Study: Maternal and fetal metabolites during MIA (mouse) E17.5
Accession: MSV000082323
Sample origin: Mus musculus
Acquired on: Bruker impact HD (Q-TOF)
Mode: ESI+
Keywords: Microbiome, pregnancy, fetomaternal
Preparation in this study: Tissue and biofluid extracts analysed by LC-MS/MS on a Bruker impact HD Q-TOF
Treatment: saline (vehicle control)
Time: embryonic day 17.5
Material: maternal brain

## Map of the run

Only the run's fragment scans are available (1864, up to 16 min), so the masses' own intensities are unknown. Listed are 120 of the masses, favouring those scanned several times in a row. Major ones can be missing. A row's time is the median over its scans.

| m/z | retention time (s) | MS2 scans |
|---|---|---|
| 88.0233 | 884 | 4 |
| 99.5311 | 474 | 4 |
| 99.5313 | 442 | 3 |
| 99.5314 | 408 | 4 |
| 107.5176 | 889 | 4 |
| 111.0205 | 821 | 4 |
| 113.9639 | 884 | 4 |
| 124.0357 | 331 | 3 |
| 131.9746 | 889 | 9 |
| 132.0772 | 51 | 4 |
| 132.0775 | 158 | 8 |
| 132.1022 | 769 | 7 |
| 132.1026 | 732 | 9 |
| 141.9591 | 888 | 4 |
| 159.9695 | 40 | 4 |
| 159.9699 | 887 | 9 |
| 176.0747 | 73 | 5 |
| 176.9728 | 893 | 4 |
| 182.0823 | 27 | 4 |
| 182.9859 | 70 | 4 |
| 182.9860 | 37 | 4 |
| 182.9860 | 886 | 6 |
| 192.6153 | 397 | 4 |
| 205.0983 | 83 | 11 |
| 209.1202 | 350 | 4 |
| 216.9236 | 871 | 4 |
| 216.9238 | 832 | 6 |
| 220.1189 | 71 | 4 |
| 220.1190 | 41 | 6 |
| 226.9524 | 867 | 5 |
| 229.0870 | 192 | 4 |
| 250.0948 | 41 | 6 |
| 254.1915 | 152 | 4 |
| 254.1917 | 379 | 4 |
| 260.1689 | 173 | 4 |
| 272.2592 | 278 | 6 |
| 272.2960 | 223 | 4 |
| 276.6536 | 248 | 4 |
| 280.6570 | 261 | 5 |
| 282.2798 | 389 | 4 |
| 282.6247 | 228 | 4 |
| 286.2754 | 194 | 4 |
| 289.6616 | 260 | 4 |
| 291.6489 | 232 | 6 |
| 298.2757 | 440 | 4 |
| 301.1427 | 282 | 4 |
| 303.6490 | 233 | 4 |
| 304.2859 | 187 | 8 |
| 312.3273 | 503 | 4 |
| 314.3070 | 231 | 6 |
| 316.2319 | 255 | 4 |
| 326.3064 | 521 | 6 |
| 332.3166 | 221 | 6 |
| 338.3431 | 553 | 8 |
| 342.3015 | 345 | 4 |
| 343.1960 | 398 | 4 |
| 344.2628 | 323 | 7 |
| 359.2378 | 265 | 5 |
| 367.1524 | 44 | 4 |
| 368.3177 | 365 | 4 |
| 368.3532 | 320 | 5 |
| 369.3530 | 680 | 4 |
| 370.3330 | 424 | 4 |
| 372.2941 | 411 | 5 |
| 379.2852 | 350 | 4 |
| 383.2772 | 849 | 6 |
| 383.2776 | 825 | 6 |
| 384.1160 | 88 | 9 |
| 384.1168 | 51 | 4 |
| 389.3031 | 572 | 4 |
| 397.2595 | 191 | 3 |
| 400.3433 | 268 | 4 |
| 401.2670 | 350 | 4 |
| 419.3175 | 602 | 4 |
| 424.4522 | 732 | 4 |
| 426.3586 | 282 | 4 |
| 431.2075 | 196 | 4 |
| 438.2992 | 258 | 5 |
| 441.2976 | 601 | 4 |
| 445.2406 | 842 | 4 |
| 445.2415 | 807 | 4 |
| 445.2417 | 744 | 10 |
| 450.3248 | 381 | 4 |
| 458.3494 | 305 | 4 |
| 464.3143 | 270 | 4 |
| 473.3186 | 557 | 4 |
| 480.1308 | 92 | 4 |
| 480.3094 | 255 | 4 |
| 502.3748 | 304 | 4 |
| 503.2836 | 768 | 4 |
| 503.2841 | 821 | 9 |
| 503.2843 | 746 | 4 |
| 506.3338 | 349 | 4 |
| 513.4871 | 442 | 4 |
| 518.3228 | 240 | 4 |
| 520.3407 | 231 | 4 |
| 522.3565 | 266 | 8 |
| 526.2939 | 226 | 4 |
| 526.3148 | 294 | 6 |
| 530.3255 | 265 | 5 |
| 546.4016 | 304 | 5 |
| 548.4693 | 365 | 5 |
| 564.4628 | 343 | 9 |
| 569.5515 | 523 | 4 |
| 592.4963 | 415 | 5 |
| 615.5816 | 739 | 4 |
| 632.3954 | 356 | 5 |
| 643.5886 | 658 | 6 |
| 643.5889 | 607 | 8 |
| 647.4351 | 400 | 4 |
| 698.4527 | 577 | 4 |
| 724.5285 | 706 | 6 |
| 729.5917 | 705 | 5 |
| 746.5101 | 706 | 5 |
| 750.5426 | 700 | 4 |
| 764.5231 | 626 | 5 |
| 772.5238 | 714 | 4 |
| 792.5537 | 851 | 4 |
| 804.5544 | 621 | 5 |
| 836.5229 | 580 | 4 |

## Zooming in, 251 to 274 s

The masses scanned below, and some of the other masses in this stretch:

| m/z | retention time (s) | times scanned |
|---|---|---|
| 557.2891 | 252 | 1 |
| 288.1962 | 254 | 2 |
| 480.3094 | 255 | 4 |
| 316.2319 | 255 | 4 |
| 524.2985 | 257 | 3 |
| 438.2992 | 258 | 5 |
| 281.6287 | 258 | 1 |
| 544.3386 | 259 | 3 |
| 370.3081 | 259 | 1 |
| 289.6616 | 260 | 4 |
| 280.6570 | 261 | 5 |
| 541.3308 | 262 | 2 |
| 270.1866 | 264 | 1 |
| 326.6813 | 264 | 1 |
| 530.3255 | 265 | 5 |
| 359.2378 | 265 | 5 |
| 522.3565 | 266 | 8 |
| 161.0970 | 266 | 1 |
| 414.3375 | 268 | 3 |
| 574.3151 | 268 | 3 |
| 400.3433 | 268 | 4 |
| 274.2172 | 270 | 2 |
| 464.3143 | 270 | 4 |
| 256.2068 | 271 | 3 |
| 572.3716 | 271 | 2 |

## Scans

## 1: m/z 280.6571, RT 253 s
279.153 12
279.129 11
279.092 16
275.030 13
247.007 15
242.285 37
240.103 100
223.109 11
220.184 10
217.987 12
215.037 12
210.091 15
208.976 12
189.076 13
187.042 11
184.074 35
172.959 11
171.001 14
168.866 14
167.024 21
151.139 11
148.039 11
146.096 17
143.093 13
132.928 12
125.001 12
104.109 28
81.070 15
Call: Not annotated.

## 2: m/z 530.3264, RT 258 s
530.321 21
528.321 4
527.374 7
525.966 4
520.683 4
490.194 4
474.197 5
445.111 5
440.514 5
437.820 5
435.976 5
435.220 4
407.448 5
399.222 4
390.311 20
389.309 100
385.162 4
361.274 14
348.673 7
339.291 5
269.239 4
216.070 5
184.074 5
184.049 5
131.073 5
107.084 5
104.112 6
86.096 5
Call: Tentative composition C27H49NO7P+. Much of the strong signal is not assigned to this ion.

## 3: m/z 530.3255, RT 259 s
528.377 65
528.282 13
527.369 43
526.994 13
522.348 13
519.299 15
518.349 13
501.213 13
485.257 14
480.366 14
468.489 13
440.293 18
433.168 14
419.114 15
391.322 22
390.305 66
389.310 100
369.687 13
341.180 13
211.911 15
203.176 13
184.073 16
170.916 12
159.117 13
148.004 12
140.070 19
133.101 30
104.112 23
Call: Tentative composition C27H49NO7P+. Much of the strong signal is not assigned to this ion.

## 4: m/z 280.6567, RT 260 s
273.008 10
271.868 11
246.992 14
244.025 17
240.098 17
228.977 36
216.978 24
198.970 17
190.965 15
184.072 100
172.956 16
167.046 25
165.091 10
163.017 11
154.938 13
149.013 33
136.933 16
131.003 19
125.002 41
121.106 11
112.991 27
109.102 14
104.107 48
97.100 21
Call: Unknown.

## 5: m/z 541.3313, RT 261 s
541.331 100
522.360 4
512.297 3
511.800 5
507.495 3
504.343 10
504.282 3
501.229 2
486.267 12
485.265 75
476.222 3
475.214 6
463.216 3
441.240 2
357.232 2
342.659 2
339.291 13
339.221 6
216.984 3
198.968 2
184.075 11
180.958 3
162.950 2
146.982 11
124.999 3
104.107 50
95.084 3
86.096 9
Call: Small ions: 104.107 C5H14NO+, 86.096 C5H12N+. Possible markers: 104.107 (choline).

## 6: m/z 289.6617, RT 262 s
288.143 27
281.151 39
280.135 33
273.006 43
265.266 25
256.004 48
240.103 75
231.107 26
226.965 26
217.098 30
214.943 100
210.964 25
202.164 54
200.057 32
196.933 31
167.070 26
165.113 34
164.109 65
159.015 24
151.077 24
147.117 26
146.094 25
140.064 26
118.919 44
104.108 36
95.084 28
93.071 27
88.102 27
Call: No confident match or formula.

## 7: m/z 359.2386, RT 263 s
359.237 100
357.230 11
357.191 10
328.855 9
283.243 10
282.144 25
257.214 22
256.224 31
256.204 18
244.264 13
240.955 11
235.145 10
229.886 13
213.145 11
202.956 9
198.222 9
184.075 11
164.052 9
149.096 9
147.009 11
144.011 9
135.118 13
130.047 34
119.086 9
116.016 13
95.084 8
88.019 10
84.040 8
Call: Small ions: 149.096 C10H13O+, 135.118 C10H15+, 119.086 C9H11+.

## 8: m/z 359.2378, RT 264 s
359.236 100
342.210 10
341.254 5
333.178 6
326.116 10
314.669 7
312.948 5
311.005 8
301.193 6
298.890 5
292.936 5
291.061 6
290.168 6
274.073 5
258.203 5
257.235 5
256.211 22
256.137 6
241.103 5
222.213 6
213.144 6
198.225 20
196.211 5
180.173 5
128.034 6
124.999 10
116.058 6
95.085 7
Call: Mass differences fit NH3 to 342.210. Small ions: 128.034 C5H6NO3+, 95.085 C7H11+.

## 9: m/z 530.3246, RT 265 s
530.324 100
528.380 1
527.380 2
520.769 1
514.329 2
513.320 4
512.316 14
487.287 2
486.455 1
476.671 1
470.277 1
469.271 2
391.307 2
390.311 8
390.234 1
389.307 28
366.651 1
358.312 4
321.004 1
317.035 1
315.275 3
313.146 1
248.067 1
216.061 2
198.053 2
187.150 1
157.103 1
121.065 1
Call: Fragments are those of a lysophosphatidylethanolamine. Mass fits LPE 22:4, C27H48NO7P, as [M+H]+. The chain is known only by its carbons and double bonds.
Annotated peaks:
- m/z 530.324 C27H49NO7P+ (precursor)
- m/z 512.316 C27H47NO6P+
- m/z 469.271 C25H42O6P+
- m/z 389.307 C25H41O3+
- m/z 358.312 C24H40NO+
- m/z 198.053 C5H13NO5P+

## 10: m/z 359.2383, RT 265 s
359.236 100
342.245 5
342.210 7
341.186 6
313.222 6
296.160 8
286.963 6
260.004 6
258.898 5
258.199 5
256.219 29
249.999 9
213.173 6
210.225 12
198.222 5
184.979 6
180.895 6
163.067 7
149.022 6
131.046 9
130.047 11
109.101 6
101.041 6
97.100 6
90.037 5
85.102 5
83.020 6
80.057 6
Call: Mass differences fit NH3 to 342.210. Small ions: 109.101 C8H13+, 85.102 C6H13+.

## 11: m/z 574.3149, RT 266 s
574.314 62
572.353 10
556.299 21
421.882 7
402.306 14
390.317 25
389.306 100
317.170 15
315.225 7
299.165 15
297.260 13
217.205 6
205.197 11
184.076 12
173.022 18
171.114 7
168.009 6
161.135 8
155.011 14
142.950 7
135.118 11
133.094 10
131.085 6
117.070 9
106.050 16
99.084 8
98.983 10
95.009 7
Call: Probably LPS 22:4, C28H48NO9P, as [M+H]+.
Annotated peaks:
- m/z 574.314 C28H49NO9P+ (precursor)
- m/z 389.306 C25H41O3+
- m/z 299.165 C19H23O3+
- m/z 184.076 C12H10NO+
- m/z 155.011 C3H8O5P+
- m/z 135.118 C10H15+
- m/z 131.085 C10H11+
- m/z 117.070 C9H9+
- m/z 106.050 C3H8NO3+

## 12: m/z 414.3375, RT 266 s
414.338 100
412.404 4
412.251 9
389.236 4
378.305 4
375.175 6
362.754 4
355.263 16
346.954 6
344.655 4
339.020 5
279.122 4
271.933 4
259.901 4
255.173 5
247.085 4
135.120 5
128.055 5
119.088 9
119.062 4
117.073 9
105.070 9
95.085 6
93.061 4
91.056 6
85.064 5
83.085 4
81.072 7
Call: Tentative composition C27H44NO2+.

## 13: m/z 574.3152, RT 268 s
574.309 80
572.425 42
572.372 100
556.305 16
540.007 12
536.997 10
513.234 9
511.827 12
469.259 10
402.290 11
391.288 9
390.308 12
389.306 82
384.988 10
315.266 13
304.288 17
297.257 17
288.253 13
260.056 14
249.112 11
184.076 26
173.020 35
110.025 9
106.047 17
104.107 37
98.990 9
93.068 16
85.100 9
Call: Mass differences fit H2O to 556.305. Small ions: 104.107 C5H14NO+. Possible markers: 104.107 (choline).

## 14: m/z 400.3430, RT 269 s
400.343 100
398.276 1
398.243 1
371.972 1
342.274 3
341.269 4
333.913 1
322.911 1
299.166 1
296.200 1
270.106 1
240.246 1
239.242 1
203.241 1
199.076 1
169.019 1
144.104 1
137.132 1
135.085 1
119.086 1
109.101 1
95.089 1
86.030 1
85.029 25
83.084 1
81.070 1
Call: Ion formula C23H46NO4+; adduct and structure open. This scan alone may not settle the call.
Annotated peaks:
- m/z 400.343 C23H46NO4+ (precursor)
- m/z 341.269 C20H37O4+
- m/z 85.029 C4H5O2+

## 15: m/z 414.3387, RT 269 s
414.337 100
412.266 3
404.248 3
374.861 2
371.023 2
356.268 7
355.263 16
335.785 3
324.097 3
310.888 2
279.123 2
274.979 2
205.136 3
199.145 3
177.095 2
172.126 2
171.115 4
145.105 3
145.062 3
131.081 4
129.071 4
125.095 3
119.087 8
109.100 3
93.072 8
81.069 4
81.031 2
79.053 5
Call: Tentative composition C27H44NO2+.

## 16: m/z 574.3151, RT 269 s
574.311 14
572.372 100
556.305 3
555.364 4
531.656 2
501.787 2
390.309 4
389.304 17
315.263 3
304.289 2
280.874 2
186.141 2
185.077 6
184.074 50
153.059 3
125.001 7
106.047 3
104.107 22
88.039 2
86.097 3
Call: Tentative composition C28H49NO9P+. This scan alone may not settle the call.

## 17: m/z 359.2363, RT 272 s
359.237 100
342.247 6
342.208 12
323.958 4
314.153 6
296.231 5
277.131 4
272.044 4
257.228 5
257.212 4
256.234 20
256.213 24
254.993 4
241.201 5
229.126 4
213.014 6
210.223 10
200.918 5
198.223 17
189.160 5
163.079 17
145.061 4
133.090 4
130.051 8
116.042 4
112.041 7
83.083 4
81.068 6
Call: Small ions: 130.051 C5H8NO3+.

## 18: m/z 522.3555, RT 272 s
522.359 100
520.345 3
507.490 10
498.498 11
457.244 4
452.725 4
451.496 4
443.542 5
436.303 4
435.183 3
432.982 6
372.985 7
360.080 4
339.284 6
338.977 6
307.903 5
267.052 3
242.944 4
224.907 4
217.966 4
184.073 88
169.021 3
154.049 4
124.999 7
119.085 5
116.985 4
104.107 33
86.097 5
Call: Level 3: LPC 18:1 | C26H52NO7P | [M+H]+. Double-bond position and branching are not determined.
Annotated peaks:
- m/z 522.359 C26H53NO7P+ (precursor)
- m/z 184.073 C5H15NO4P+
- m/z 124.999 C2H6O4P+
- m/z 104.107 C5H14NO+
- m/z 86.097 C5H12N+

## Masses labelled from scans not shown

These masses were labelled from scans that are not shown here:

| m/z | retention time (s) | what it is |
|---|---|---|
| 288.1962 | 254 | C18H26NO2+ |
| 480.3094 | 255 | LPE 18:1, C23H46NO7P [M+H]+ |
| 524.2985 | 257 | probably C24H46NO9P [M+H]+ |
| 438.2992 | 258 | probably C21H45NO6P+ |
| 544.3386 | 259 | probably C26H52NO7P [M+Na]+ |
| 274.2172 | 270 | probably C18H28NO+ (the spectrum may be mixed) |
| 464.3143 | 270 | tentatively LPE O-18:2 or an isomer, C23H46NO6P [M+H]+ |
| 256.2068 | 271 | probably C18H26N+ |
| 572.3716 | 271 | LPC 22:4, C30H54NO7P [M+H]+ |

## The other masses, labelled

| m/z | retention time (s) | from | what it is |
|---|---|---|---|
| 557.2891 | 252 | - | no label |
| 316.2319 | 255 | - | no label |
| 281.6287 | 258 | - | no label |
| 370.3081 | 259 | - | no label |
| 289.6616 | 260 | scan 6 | no label |
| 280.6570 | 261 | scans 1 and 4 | no label |
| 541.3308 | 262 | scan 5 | no label |
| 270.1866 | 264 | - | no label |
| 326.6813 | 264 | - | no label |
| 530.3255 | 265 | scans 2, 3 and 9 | LPE 22:4, C27H48NO7P [M+H]+ |
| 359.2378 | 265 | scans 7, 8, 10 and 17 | no label |
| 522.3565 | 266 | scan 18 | LPC 18:1, C26H52NO7P [M+H]+ |
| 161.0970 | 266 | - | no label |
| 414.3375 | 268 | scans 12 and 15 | tentatively C27H44NO2+ |
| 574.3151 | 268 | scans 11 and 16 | likely LPS 22:4, C28H48NO9P [M+H]+ |
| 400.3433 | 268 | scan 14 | probably C23H46NO4+ |